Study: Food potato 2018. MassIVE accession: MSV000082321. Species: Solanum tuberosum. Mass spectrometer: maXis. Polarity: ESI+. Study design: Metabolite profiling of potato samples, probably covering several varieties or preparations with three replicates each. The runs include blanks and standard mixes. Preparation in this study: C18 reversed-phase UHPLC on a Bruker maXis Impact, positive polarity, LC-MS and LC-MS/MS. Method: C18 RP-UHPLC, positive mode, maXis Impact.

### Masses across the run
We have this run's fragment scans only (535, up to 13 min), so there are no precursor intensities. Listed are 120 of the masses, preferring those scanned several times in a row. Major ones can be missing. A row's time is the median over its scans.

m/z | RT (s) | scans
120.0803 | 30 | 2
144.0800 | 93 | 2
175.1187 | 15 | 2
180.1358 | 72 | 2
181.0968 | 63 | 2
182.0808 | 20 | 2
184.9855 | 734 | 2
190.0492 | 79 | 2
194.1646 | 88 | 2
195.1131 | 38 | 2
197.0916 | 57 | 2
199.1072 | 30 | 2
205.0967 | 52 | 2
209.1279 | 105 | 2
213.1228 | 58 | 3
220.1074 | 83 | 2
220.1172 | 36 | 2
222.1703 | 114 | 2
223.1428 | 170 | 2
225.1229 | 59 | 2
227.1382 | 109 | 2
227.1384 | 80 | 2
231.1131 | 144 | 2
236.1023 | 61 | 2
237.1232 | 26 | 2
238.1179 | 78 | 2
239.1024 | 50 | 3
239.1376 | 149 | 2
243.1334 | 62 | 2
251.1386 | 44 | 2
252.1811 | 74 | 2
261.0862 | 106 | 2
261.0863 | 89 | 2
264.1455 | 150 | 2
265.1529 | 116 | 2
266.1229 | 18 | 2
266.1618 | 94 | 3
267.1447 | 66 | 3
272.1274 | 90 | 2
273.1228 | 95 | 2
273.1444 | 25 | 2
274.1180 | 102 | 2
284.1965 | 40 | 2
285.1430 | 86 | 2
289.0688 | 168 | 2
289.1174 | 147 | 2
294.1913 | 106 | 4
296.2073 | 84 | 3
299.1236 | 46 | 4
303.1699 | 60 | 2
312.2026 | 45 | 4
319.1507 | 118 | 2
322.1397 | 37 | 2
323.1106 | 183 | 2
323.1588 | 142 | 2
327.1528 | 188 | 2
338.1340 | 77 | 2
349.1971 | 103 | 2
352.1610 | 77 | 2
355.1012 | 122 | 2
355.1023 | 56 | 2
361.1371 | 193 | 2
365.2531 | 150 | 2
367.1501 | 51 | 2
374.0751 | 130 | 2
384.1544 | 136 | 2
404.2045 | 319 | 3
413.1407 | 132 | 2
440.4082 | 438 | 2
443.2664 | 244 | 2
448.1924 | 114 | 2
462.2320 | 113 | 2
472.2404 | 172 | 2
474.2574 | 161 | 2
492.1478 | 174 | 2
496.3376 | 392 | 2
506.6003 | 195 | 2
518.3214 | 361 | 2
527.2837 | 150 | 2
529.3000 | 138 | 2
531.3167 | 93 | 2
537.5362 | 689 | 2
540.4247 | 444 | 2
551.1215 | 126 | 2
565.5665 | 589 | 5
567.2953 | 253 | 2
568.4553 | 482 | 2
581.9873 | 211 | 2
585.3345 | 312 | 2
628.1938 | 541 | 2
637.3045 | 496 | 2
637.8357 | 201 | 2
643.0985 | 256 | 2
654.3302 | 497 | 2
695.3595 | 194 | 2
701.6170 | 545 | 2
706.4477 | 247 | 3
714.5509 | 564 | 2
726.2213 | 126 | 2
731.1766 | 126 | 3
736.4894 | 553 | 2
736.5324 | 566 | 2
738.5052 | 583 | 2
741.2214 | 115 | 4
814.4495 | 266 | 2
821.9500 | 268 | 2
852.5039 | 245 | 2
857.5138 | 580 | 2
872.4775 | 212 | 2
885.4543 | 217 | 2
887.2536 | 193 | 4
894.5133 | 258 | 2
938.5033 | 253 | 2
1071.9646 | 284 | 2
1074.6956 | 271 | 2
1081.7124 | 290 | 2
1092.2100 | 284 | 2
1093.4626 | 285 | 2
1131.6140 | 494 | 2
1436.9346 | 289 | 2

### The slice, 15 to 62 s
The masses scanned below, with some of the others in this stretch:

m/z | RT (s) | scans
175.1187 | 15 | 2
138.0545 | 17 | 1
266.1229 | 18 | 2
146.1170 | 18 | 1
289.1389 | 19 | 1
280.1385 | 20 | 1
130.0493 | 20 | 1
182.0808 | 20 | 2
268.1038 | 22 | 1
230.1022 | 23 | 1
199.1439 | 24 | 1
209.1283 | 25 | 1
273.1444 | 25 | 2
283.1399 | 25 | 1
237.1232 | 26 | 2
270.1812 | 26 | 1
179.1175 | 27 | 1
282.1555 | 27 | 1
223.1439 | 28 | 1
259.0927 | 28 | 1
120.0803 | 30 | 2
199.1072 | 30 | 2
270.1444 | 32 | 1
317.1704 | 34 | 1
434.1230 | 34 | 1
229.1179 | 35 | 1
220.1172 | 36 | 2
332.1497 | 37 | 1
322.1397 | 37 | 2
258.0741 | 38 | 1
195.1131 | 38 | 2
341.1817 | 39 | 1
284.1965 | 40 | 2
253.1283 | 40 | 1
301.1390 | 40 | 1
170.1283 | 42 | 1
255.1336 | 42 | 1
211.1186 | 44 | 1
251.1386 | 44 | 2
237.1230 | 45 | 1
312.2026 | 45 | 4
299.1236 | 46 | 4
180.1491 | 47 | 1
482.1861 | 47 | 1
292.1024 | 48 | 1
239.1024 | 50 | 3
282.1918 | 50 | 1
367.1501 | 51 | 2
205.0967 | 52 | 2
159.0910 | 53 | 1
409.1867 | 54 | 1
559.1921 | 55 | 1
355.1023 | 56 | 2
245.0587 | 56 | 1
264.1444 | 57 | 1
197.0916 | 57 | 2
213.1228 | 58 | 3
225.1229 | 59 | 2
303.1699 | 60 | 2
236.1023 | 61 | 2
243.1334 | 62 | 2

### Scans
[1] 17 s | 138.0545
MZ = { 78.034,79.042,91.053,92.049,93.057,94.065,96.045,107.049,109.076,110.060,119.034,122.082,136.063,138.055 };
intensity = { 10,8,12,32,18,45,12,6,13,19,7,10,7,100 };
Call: The ion is C7H8NO2+.
Annotated peaks:
  m/z 138.055 precursor
  m/z 110.060 C6H8NO+ (CO lost)
  m/z 96.045 C5H6NO+ (C2H2O lost)
  m/z 94.065 C6H8N+ (CO2 lost)
  m/z 92.049 C6H6N+ (CH2O2 lost)
  m/z 78.034 C5H4N+ (C2H4O2 lost)

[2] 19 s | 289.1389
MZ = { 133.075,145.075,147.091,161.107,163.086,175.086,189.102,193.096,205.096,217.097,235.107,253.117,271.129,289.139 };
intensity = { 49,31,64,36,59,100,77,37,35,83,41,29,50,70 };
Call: Ion C12H21N2O6+, likely [M+H]+ of C12H20N2O6; structure open.
Candidates for C12H20N2O6 [M+H]+, with the chance of each:
  4-[6-(2,3,4-trihydroxybutyl)pyrazin-2-yl]butane-1,2,3-triol, OCC(O)C(O)Cc1cncc(CC(O)C(O)CO)n1, p=9%
  4-[5-(2,3,4-trihydroxybutyl)pyrazin-2-yl]butane-1,2,3-triol, OCC(O)C(O)Cc1cnc(CC(O)C(O)CO)cn1 (in silico), p=6%
  something else, p=85%
Annotated peaks:
  m/z 289.139 precursor
  m/z 271.129 C12H19N2O5+ (H2O lost)
  m/z 253.117 C12H17N2O4+ (2 H2O lost)
  m/z 235.107 C12H15N2O3+ (3 H2O lost)
  m/z 217.097 C12H13N2O2+
  m/z 205.096 C11H13N2O2+
  m/z 193.096 C10H13N2O2+
  m/z 189.102 C11H13N2O+
  m/z 175.086 C10H11N2O+
  m/z 163.086 C9H11N2O+
  m/z 161.107 C10H13N2+
  m/z 147.091 C9H11N2+
  m/z 145.075 C9H9N2+
  m/z 133.075 C8H9N2+

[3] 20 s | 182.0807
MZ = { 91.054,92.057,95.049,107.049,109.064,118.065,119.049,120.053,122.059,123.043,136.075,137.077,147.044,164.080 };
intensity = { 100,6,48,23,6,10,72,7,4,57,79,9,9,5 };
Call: [M+H]+ of Tyrosine (C9H11NO3); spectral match. C(=O)(O)C(N)Cc1ccc(O)cc1.
Annotated peaks:
  m/z 147.044 C9H7O2+ (H2O + NH3 lost)
  m/z 136.075 C8H10NO+ tyrosine immonium
  m/z 123.043 C7H7O2+ (C2H5NO lost)
  m/z 119.049 C8H7O+ (CH5NO2 lost)
  m/z 118.065 C8H8N+ (CH2O2 + H2O lost)
  m/z 109.064 C7H9O+ (*Cc1ccc(O)cc1)
  m/z 107.049 C7H7O+ hydroxybenzyl
  m/z 95.049 C6H7O+ (*c1ccc(O)cc1)
  m/z 91.054 C7H7+ benzyl/tropylium

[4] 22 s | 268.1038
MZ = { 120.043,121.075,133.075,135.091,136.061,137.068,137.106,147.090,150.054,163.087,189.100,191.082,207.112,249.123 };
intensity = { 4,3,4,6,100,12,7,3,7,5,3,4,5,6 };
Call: Likely Adenosine, Nc1ncnc2c1ncn2C1OC(CO)C(O)C1O or a close isomer (C10H13N5O4, [M+H]+).
Candidates for C10H13N5O4 [M+H]+, with the chance of each:
  Adenosine, Nc1ncnc2c1ncn2C1OC(CO)C(O)C1O, p=48%
  something else, p=52%
Annotated peaks:
  m/z 163.087 C9H11N2O+ (CH3N3O3 lost)
  m/z 150.054 C8H8NO2+ (C2H6N4O2 lost)
  m/z 137.106 C8H13N2+ (C2HN3O4 lost)
  m/z 136.061 C5H6N5+ (C5H8O4 lost)
  m/z 135.091 C8H11N2+ (C2H3N3O4 lost)
  m/z 120.043 C7H6NO+ (C3H8N4O3 lost)

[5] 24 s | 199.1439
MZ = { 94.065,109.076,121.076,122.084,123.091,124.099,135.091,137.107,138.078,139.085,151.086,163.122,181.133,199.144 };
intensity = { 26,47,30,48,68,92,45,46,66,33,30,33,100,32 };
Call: The ion is C10H19N2O2+.
Annotated peaks:
  m/z 199.144 precursor
  m/z 181.133 C10H17N2O+ (H2O lost)
  m/z 163.122 C10H15N2+ (2 H2O lost)
  m/z 151.086 C8H11N2O+
  m/z 139.085 C7H11N2O+ (C3H8O lost)
  m/z 137.107 C8H13N2+ (C2H6O2 lost)
  m/z 135.091 C8H11N2+
  m/z 123.091 C7H11N2+ (C3H8O2 lost)
  m/z 121.076 C7H9N2+
  m/z 109.076 C6H9N2+ (C4H10O2 lost)
  m/z 94.065 C6H8N+ (C4H11NO2 lost)

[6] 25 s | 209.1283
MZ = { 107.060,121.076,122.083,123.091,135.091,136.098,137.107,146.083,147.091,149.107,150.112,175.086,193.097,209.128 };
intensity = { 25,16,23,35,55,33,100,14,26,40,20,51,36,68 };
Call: The ion is C11H17N2O2+.
Annotated peaks:
  m/z 209.128 precursor
  m/z 193.097 C10H13N2O2+ (CH4 lost)
  m/z 175.086 C10H11N2O+
  m/z 149.107 C9H13N2+ (C2H4O2 lost)
  m/z 147.091 C9H11N2+ (C2H6O2 lost)
  m/z 137.107 C8H13N2+ (C3H4O2 lost)
  m/z 135.091 C8H11N2+ (C3H6O2 lost)
  m/z 123.091 C7H11N2+ (C4H6O2 lost)
  m/z 121.076 C7H9N2+ (C4H8O2 lost)
  m/z 107.060 C6H7N2+ (C5H10O2 lost)

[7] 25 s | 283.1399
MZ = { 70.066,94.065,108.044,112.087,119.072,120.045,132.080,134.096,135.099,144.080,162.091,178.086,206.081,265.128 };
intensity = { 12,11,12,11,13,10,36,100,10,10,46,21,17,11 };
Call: Ion C12H19N4O4+, likely [M+H]+ of C12H18N4O4; structure open.
Annotated peaks:
  m/z 265.128 C12H17N4O3+ (H2O lost)
  m/z 206.081 C11H12NO3+ (CH7N3O lost)
  m/z 178.086 C10H12NO2+ (C2H7N3O2 lost)
  m/z 162.091 C10H12NO+ (C2H7N3O3 lost)
  m/z 144.080 C10H10N+ (C2H9N3O4 lost)
  m/z 134.096 C9H12N+ (C3H7N3O4 lost)
  m/z 132.080 C9H10N+ (C3H9N3O4 lost)
  m/z 120.045 C7H6NO+ (C5H13N3O3 lost)
  m/z 112.087 C5H10N3+ (C7H9NO4 lost)
  m/z 108.044 C6H6NO+ (C6H13N3O3 lost)
  m/z 94.065 C6H8N+ (C6H11N3O4 lost)
  m/z 70.066 C4H8N+

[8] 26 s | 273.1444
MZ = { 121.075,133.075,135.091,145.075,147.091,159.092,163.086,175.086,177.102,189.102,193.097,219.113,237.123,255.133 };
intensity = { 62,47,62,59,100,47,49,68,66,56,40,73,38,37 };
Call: Ion C12H21N2O5+, likely [M+H]+ of C12H20N2O5; structure open.
Candidates for C12H20N2O5 [M+H]+, with the chance of each:
  4-[5-(3,4-dihydroxybutyl)pyrazin-2-yl]butane-1,2,3-triol, OCC(O)CCc1cnc(CC(O)C(O)CO)cn1, p=18%
  something else, p=82%
Annotated peaks:
  m/z 255.133 C12H19N2O4+ (H2O lost)
  m/z 237.123 C12H17N2O3+ (2 H2O lost)
  m/z 219.113 C12H15N2O2+ (3 H2O lost)
  m/z 193.097 C10H13N2O2+
  m/z 189.102 C11H13N2O+
  m/z 177.102 C10H13N2O+
  m/z 175.086 C10H11N2O+
  m/z 163.086 C9H11N2O+
  m/z 159.092 C10H11N2+
  m/z 147.091 C9H11N2+
  m/z 145.075 C9H9N2+
  m/z 135.091 C8H11N2+ (C4H10O5 lost)
  m/z 133.075 C8H9N2+
  m/z 121.075 C7H9N2+ (C5H12O5 lost)

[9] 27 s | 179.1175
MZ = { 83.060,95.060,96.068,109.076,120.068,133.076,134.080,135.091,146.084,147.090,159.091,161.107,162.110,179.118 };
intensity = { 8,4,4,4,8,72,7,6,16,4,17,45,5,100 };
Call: The ion is C10H15N2O+.
Annotated peaks:
  m/z 179.118 precursor
  m/z 161.107 C10H13N2+ (H2O lost)
  m/z 135.091 C8H11N2+ (C2H4O lost)
  m/z 133.076 C8H9N2+ (C2H6O lost)
  m/z 109.076 C6H9N2+ (C4H6O lost)
  m/z 95.060 C5H7N2+ (C5H8O lost)
  m/z 83.060 C4H7N2+ (C6H8O lost)

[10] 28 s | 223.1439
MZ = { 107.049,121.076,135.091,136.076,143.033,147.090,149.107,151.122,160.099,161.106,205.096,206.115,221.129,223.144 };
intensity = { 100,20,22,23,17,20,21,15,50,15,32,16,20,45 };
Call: The ion is C12H19N2O2+.
Annotated peaks:
  m/z 223.144 precursor
  m/z 206.115 C12H16NO2+ (NH3 lost)
  m/z 161.106 C10H13N2+ (C2H6O2 lost)
  m/z 151.122 C9H15N2+ (C3H4O2 lost)
  m/z 149.107 C9H13N2+ (C3H6O2 lost)
  m/z 147.090 C9H11N2+ (C3H8O2 lost)
  m/z 136.076 C8H10NO+ (C4H9NO lost)
  m/z 135.091 C8H11N2+ (C4H8O2 lost)
  m/z 121.076 C7H9N2+ (C5H10O2 lost)
  m/z 107.049 C7H7O+ (C5H12N2O lost)

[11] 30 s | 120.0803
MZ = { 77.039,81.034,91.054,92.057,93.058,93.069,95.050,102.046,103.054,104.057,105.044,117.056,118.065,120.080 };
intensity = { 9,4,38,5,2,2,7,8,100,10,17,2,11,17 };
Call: The ion is C8H10N+.
Annotated peaks:
  m/z 120.080 precursor
  m/z 103.054 C8H7+ (NH3 lost)
  m/z 91.054 C7H7+ (CH3N lost)
  m/z 77.039 C6H5+ (C2H5N lost)

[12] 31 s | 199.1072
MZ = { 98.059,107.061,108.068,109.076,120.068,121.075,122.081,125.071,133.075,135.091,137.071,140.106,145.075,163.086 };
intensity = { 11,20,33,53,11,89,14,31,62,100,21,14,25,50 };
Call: Ion C9H15N2O3+, likely [M+H]+ of C9H14N2O3; structure open.
Candidates for C9H14N2O3 [M+H]+, with the chance of each:
  2-Methyl-3-(2',3',4'-trihydroxybutyl)pyrazine, Cc1nccnc1CC(O)C(O)CO, p=36%
  4-(6-methylpyrazin-2-yl)butane-1,2,3-triol, Cc1cncc(CC(O)C(O)CO)n1, p=17%
  something else, p=47%
Annotated peaks:
  m/z 163.086 C9H11N2O+ (2 H2O lost)
  m/z 145.075 C9H9N2+ (3 H2O lost)
  m/z 140.106 C8H14NO+ (CHNO2 lost)
  m/z 137.071 C7H9N2O+ (C2H6O2 lost)
  m/z 135.091 C8H11N2+ (CH2O2 + H2O lost)
  m/z 133.075 C8H9N2+
  m/z 125.071 C6H9N2O+ (C3H6O2 lost)
  m/z 121.075 C7H9N2+ (C2H6O3 lost)
  m/z 109.076 C6H9N2+ (C3H6O3 lost)
  m/z 107.061 C6H7N2+ (C3H8O3 lost)
  m/z 98.059 C5H8NO+ (C4H7NO2 lost)

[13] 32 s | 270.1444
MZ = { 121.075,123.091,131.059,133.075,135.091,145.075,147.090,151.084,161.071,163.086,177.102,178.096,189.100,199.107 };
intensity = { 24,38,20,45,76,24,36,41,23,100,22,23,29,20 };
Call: Ion C12H20N3O4+, likely [M+H]+ of C12H19N3O4; structure open.
Annotated peaks:
  m/z 199.107 C9H15N2O3+ (C3H5NO lost)
  m/z 189.100 C11H13N2O+
  m/z 178.096 C9H12N3O+ (C3H8O3 lost)
  m/z 177.102 C10H13N2O+ (C2H7NO3 lost)
  m/z 163.086 C9H11N2O+ (C3H9NO3 lost)
  m/z 161.071 C9H9N2O+
  m/z 151.084 C8H11N2O+ (C4H9NO3 lost)
  m/z 147.090 C9H11N2+ (C3H9NO4 lost)
  m/z 145.075 C9H9N2+
  m/z 135.091 C8H11N2+ (C4H9NO4 lost)
  m/z 133.075 C8H9N2+ (C4H11NO4 lost)
  m/z 131.059 C8H7N2+
  m/z 123.091 C7H11N2+ (C5H9NO4 lost)
  m/z 121.075 C7H9N2+ (C5H11NO4 lost)

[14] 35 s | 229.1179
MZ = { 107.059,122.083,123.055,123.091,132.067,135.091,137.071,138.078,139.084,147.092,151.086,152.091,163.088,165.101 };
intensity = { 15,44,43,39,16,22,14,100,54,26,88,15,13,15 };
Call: Ion C10H17N2O4+, likely [M+H]+ of C10H16N2O4; structure open. Likely class: Diazines.
Candidates for C10H16N2O4 [M+H]+, with the chance of each:
  1-(5-ethylpyrazin-2-yl)butane-1,2,3,4-tetrol, CCc1cnc(C(O)C(O)C(O)CO)cn1, p=18%
  1-(6-ethylpyrazin-2-yl)butane-1,2,3,4-tetrol, CCc1cncc(C(O)C(O)C(O)CO)n1, p=14%
  1-(5,6-dimethylpyrazin-2-yl)butane-1,2,3,4-tetrol, Cc1ncc(C(O)C(O)C(O)CO)nc1C, p=4%
  something else, p=64%
Annotated peaks:
  m/z 165.101 C9H13N2O+ (CH2O2 + H2O lost)
  m/z 151.086 C8H11N2O+ (C2H6O3 lost)
  m/z 147.092 C9H11N2+
  m/z 139.084 C7H11N2O+ (C3H6O3 lost)
  m/z 137.071 C7H9N2O+ (C3H8O3 lost)
  m/z 135.091 C8H11N2+ (C2H6O4 lost)
  m/z 123.091 C7H11N2+ (C3H6O4 lost)
  m/z 123.055 C6H7N2O+ (C4H10O3 lost)
  m/z 107.059 C6H7N2+ (C4H10O4 lost)

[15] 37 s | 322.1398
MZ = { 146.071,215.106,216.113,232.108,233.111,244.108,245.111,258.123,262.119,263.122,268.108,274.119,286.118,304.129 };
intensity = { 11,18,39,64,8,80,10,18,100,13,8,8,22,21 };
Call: Ion C15H20N3O5+, likely [M+H]+ of C15H19N3O5; structure open.
Annotated peaks:
  m/z 304.129 C15H18N3O4+ (H2O lost)
  m/z 286.118 C15H16N3O3+ (2 H2O lost)
  m/z 274.119 C14H16N3O3+ (CH4O2 lost)
  m/z 268.108 C15H14N3O2+ (3 H2O lost)
  m/z 262.119 C13H16N3O3+ (C2H4O2 lost)
  m/z 258.123 C14H16N3O2+ (CH2O2 + H2O lost)
  m/z 244.108 C13H14N3O2+ (C2H6O3 lost)
  m/z 232.108 C12H14N3O2+ (C3H6O3 lost)
  m/z 216.113 C12H14N3O+ (C3H6O4 lost)
  m/z 215.106 C14H15O2+ (CH5N3O3 lost)
  m/z 146.071 C8H8N3+ (C7H12O5 lost)

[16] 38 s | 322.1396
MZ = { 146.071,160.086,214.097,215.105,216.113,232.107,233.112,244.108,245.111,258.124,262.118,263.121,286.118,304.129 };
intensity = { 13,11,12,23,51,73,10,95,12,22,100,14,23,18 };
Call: Ion C15H20N3O5+, likely [M+H]+ of C15H19N3O5; structure open.
Annotated peaks:
  m/z 304.129 C15H18N3O4+ (H2O lost)
  m/z 286.118 C15H16N3O3+ (2 H2O lost)
  m/z 262.118 C13H16N3O3+ (C2H4O2 lost)
  m/z 258.124 C14H16N3O2+ (CH2O2 + H2O lost)
  m/z 244.108 C13H14N3O2+ (C2H6O3 lost)
  m/z 232.107 C12H14N3O2+ (C3H6O3 lost)
  m/z 216.113 C12H14N3O+ (C3H6O4 lost)
  m/z 215.105 C14H15O2+ (CH5N3O3 lost)
  m/z 214.097 C12H12N3O+ (C3H8O4 lost)
  m/z 160.086 C9H10N3+ (C6H10O5 lost)
  m/z 146.071 C8H8N3+ (C7H12O5 lost)

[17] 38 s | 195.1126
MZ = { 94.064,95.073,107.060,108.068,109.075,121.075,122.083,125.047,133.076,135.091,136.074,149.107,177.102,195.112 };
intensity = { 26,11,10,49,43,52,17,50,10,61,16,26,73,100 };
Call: Ion C10H15N2O2+, likely [M+H]+ of C10H14N2O2; structure open.
Annotated peaks:
  m/z 195.112 precursor
  m/z 177.102 C10H13N2O+ (H2O lost)
  m/z 149.107 C9H13N2+ (CH2O2 lost)
  m/z 136.074 C8H10NO+ (C2H5NO lost)
  m/z 135.091 C8H11N2+ (C2H4O2 lost)
  m/z 133.076 C8H9N2+ (C2H6O2 lost)
  m/z 121.075 C7H9N2+ (C3H6O2 lost)
  m/z 109.075 C6H9N2+ (C4H6O2 lost)
  m/z 107.060 C6H7N2+ (C4H8O2 lost)
  m/z 94.064 C6H8N+ (C4H7NO2 lost)

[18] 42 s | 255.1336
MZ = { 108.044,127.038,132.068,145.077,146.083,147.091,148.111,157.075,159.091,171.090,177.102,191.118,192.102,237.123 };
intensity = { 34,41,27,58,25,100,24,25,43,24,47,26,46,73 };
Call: Ion C12H19N2O4+, likely [M+H]+ of C12H18N2O4; structure open.
Annotated peaks:
  m/z 237.123 C12H17N2O3+ (H2O lost)
  m/z 192.102 C11H14NO2+ (CH5NO2 lost)
  m/z 191.118 C11H15N2O+ (CH2O2 + H2O lost)
  m/z 177.102 C10H13N2O+ (C2H6O3 lost)
  m/z 171.090 C11H11N2+
  m/z 159.091 C10H11N2+
  m/z 157.075 C10H9N2+
  m/z 148.111 C10H14N+ (C2H5NO4 lost)
  m/z 147.091 C9H11N2+ (C3H8O4 lost)
  m/z 145.077 C9H9N2+
  m/z 127.038 C6H7O3+ (C6H12N2O lost)
  m/z 108.044 C6H6NO+ (C6H13NO3 lost)

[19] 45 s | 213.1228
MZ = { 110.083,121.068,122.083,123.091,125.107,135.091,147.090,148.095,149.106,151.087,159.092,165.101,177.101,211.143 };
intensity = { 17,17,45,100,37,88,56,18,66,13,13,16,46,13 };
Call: Ion C10H17N2O3+, likely [M+H]+ of C10H16N2O3; structure open. Likely class: Diazines.
Candidates for C10H16N2O3 [M+H]+, with the chance of each:
  4-(5,6-dimethylpyrazin-2-yl)butane-1,2,3-triol, Cc1ncc(CC(O)C(O)CO)nc1C, p=13%
  Cc1cnc(C)c(CC(O)C(O)CO)n1 (in silico), p=6%
  Cc1cnc(CC(O)C(O)CO)c(C)n1 (in silico), p=3%
  something else, p=78%
Annotated peaks:
  m/z 177.101 C10H13N2O+ (2 H2O lost)
  m/z 165.101 C9H13N2O+ (CH4O2 lost)
  m/z 159.092 C10H11N2+ (3 H2O lost)
  m/z 151.087 C8H11N2O+ (C2H6O2 lost)
  m/z 149.106 C9H13N2+ (CH2O2 + H2O lost)
  m/z 147.090 C9H11N2+
  m/z 135.091 C8H11N2+ (C2H6O3 lost)
  m/z 125.107 C7H13N2+ (C3H4O3 lost)
  m/z 123.091 C7H11N2+ (C3H6O3 lost)

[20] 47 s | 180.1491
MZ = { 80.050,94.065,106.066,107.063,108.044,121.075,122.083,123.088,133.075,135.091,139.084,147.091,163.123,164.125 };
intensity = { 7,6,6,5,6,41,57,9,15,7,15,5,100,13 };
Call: Ion C10H18N3+, likely [M+H]+ of C10H17N3; structure open.
Annotated peaks:
  m/z 163.123 C10H15N2+ (NH3 lost)
  m/z 135.091 C8H11N2+ (C2H7N lost)
  m/z 121.075 C7H9N2+ (C3H9N lost)
  m/z 106.066 C7H8N+ (C3H10N2 lost)
  m/z 94.065 C6H8N+ (C4H10N2 lost)
  m/z 80.050 C5H6N+ (C5H12N2 lost)

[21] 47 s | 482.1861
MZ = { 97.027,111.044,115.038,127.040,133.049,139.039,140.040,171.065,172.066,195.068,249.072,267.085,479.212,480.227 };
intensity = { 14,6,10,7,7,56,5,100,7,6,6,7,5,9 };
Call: Ion C19H32NO13+, likely [M+NH4]+ of C19H28O13; structure open.
Annotated peaks:
  m/z 249.072 C13H13O5+
  m/z 171.065 C8H11O4+
  m/z 139.039 C7H7O3+
  m/z 133.049 C5H9O4+
  m/z 115.038 C5H7O3+
  m/z 111.044 C6H7O2+
  m/z 97.027 C5H5O2+

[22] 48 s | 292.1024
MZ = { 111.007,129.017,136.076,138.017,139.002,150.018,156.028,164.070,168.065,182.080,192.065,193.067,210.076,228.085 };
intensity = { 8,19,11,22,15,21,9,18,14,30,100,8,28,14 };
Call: Ion C11H18NO8+, likely [M+H]+ of C11H17NO8; structure open. Likely class: Carboxylic acids and derivatives.
Candidates for C11H17NO8 [M+H]+, with the chance of each:
  CC(C)C(NC(=O)CC(O)(CC(=O)O)C(=O)O)C(=O)O (in silico), p=10%
  CC(C)C(NC(=O)C(O)(CC(=O)O)CC(=O)O)C(=O)O (in silico), p=8%
  something else, p=82%
Annotated peaks:
  m/z 228.085 C10H14NO5+ (CH2O2 + H2O lost)
  m/z 210.076 C10H12NO4+
  m/z 192.065 C10H10NO3+
  m/z 182.080 C9H12NO3+ (C2H6O5 lost)
  m/z 168.065 C8H10NO3+ (C3H8O5 lost)
  m/z 164.070 C9H10NO2+
  m/z 156.028 C6H6NO4+ (C5H12O4 lost)
  m/z 150.018 C7H4NO3+
  m/z 138.017 C6H4NO3+
  m/z 136.076 C8H10NO+ (C3H8O7 lost)
  m/z 129.017 C5H5O4+ (C6H13NO4 lost)
  m/z 111.007 C5H3O3+ (C6H15NO5 lost)

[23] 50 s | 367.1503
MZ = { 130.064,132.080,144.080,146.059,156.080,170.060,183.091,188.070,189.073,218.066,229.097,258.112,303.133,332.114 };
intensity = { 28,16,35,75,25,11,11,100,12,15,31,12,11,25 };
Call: Neutral formula C17H22N2O7 ([M+H]+); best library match 1-beta-D-Glucopyranosyl-L-tryptophan, SMILES NC(Cc1cn(C2OC(CO)C(O)C(O)C2O)c2ccccc12)C(=O)O.
Annotated peaks:
  m/z 332.114 C17H18NO6+ (H2O + NH3 lost)
  m/z 303.133 C16H19N2O4+ (CH2O2 + H2O lost)
  m/z 258.112 C15H16NO3+ (C2H7NO4 lost)
  m/z 229.097 C13H13N2O2+ (C4H10O5 lost)
  m/z 218.066 C8H12NO6+ (C9H11NO lost)
  m/z 188.070 C11H10NO2+ (C6H13NO5 lost)
  m/z 183.091 C12H11N2+ (C5H12O7 lost)
  m/z 170.060 C11H8NO+ (C6H15NO6 lost)
  m/z 156.080 C11H10N+
  m/z 146.059 C9H8NO+
  m/z 144.080 C10H10N+
  m/z 132.080 C9H10N+
  m/z 130.064 C9H8N+ indolylmethyl (quinolinium)

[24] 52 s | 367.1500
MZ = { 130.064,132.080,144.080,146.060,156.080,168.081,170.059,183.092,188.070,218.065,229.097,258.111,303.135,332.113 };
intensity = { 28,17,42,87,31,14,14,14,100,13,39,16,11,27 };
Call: Putatively 1-beta-D-Glucopyranosyl-L-tryptophan (C17H22N2O7, [M+H]+): NC(Cc1cn(C2OC(CO)C(O)C(O)C2O)c2ccccc12)C(=O)O.
Annotated peaks:
  m/z 332.113 C17H18NO6+ (H2O + NH3 lost)
  m/z 303.135 C16H19N2O4+ (CH2O2 + H2O lost)
  m/z 258.111 C15H16NO3+ (C2H7NO4 lost)
  m/z 229.097 C13H13N2O2+ (C4H10O5 lost)
  m/z 218.065 C8H12NO6+ (C9H11NO lost)
  m/z 188.070 C11H10NO2+ (C6H13NO5 lost)
  m/z 183.092 C12H11N2+ (C5H12O7 lost)
  m/z 170.059 C11H8NO+ (C6H15NO6 lost)
  m/z 168.081 C12H10N+ (C5H13NO7 lost)
  m/z 156.080 C11H10N+
  m/z 146.060 C9H8NO+
  m/z 144.080 C10H10N+
  m/z 132.080 C9H10N+
  m/z 130.064 C9H8N+ indolylmethyl (quinolinium)

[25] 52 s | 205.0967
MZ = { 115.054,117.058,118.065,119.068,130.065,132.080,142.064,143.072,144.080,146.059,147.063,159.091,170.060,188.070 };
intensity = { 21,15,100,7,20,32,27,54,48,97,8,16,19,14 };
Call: Neutral formula C11H12N2O2 ([M+H]+); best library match Tryptophan, SMILES NC(Cc1c[nH]c2ccccc12)C(=O)O. A positional isomer or stereoisomer could give the same spectrum.
Annotated peaks:
  m/z 188.070 C11H10NO2+ (NH3 lost)
  m/z 170.060 C11H8NO+ (H2O + NH3 lost)
  m/z 159.091 C10H11N2+ tryptophan immonium
  m/z 146.059 C9H8NO+ (C2H5NO lost)
  m/z 144.080 C10H10N+ (CH3NO2 lost)
  m/z 142.064 C10H8N+ (CH5NO2 lost)
  m/z 132.080 C9H10N+ (*Cc1c[nH]c2ccccc12)
  m/z 130.065 C9H8N+ indolylmethyl (quinolinium)
  m/z 118.065 C8H8N+ (*c1c[nH]c2ccccc12)
  m/z 115.054 C9H7+ (C2H6N2O2 lost)

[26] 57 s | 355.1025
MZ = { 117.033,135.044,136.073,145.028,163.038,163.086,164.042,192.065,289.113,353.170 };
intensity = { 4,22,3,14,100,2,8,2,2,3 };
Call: Chlorogenic Acid, C16H18O9, [M+H]+, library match (level 2). SMILES O=C(C=Cc1ccc(O)c(O)c1)OC1CC(O)(C(=O)O)CC(O)C1O The spectrum does not separate it from Cryptochlorogenic acid (O=C(C=Cc1ccc(O)c(O)c1)OC1C(O)CC(O)(C(=O)O)CC1O).
Annotated peaks:
  m/z 163.038 C9H7O3+ (C7H12O6 lost)
  m/z 145.028 C9H5O2+
  m/z 135.044 C8H7O2+
  m/z 117.033 C8H5O+

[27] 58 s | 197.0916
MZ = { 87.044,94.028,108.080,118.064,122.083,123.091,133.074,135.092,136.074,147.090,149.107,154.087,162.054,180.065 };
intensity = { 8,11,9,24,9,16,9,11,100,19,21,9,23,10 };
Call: Ion C9H13N2O3+, likely [M+H]+ of C9H12N2O3; structure open.
Annotated peaks:
  m/z 180.065 C9H10NO3+ (NH3 lost)
  m/z 162.054 C9H8NO2+ (H2O + NH3 lost)
  m/z 154.087 C8H12NO2+ (HNCO lost)
  m/z 136.074 C8H10NO+ (CH3NO2 lost)
  m/z 135.092 C8H11N2+ (CH2O3 lost)
  m/z 133.074 C8H9N2+ (CH2O2 + H2O lost)
  m/z 123.091 C7H11N2+ (C2H2O3 lost)
  m/z 118.064 C8H8N+ (CH5NO3 lost)
  m/z 108.080 C7H10N+ (C2H3NO3 lost)
  m/z 94.028 C5H4NO+ (C4H9NO2 lost)
  m/z 87.044 C4H7O2+ (C5H6N2O lost)

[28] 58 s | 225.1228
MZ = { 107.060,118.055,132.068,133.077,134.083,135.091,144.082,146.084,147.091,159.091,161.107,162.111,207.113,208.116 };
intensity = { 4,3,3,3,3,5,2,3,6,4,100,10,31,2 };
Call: Ion C11H17N2O3+, likely [M+H]+ of C11H16N2O3; structure open.
Annotated peaks:
  m/z 207.113 C11H15N2O2+ (H2O lost)
  m/z 161.107 C10H13N2+ (CH2O2 + H2O lost)
  m/z 147.091 C9H11N2+ (C2H6O3 lost)
  m/z 135.091 C8H11N2+ (C3H6O3 lost)
  m/z 107.060 C6H7N2+ (C5H10O3 lost)

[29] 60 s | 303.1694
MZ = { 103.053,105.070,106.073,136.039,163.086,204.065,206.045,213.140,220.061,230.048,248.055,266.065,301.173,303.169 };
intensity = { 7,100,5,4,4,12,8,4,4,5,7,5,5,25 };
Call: Tentative composition C17H23N2O3+.
Annotated peaks:
  m/z 303.169 precursor
  m/z 204.065 C11H10NO3+ (C6H13N lost)
  m/z 136.039 C7H6NO2+ (C10H17NO lost)
  m/z 105.070 C8H9+ (C9H14N2O3 lost)
  m/z 103.053 C8H7+

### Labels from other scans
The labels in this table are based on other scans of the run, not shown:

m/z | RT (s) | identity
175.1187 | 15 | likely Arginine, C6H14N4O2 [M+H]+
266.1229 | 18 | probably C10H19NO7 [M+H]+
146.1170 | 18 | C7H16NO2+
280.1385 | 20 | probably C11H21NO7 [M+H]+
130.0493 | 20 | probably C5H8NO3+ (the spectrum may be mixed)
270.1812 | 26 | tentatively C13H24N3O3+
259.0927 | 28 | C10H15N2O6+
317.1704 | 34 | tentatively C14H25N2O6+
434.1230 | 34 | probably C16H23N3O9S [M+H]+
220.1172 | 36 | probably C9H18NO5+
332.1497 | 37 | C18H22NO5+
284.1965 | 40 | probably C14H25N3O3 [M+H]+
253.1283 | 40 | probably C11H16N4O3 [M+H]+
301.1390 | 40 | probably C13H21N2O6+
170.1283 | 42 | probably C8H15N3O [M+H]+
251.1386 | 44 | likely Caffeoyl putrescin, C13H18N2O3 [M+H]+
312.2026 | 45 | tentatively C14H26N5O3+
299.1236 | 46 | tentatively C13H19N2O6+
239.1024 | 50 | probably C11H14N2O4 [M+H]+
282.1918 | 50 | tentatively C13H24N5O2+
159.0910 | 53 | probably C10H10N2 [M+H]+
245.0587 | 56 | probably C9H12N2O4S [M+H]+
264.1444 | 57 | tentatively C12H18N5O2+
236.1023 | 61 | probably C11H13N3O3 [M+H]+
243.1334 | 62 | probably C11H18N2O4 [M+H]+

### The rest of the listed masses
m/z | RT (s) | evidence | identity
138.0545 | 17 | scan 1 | C7H8NO2+
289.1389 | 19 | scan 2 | probably C12H20N2O6 [M+H]+
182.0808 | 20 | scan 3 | putatively Tyrosine, C9H11NO3 [M+H]+
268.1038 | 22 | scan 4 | likely Adenosine or an isomer, C10H13N5O4 [M+H]+
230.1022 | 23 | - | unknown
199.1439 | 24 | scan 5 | C10H19N2O2+
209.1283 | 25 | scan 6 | C11H17N2O2+
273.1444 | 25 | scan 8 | probably C12H20N2O5 [M+H]+
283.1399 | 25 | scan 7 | probably C12H18N4O4 [M+H]+
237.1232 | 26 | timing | probably [M+H-2H2O]+ of the molecule that gives 273.1444 (C12H20N2O5)
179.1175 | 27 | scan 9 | C10H15N2O+
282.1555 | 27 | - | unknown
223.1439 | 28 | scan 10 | C12H19N2O2+
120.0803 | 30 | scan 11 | C8H10N+
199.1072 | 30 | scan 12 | probably C9H14N2O3 [M+H]+
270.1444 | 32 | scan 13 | probably C12H19N3O4 [M+H]+
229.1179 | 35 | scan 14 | probably C10H16N2O4 [M+H]+
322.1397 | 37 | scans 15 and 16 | probably C15H19N3O5 [M+H]+
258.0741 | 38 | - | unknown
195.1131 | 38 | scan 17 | probably C10H14N2O2 [M+H]+
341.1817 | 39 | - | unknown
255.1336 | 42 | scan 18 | probably C12H18N2O4 [M+H]+
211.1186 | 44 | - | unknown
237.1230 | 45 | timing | probably [M+H-H2O]+ of the molecule that gives 255.1336 (C12H18N2O4)
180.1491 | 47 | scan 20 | probably C10H17N3 [M+H]+
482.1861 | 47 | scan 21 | probably C19H28O13 [M+NH4]+
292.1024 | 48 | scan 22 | probably C11H17NO8 [M+H]+
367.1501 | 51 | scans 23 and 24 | putatively 1-beta-D-Glucopyranosyl-L-tryptophan, C17H22N2O7 [M+H]+
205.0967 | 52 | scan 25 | putatively Tryptophan, C11H12N2O2 [M+H]+
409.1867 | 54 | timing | probably [2M+H]+ of the molecule that gives 205.0967 (putatively Tryptophan)
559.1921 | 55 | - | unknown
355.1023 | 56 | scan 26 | putatively Chlorogenic Acid or an isomer, C16H18O9 [M+H]+
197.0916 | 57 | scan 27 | probably C9H12N2O3 [M+H]+
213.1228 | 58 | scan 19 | probably C10H16N2O3 [M+H]+
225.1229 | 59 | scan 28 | probably C11H16N2O3 [M+H]+
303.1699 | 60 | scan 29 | tentatively C17H23N2O3+

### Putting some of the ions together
- At 25 s, 2 masses probably come from one molecule, C12H20N2O5: 273.1444 [M+H]+ and 237.1232 [M+H-2H2O]+.
- At 42 s, 2 masses probably come from one molecule, C12H18N2O4: 255.1336 [M+H]+ and 237.1230 [M+H-H2O]+.
- At 52 s, 2 masses probably come from one molecule, putatively Tryptophan (C11H12N2O2): 205.0967 [M+H]+ and 409.1867 [2M+H]+.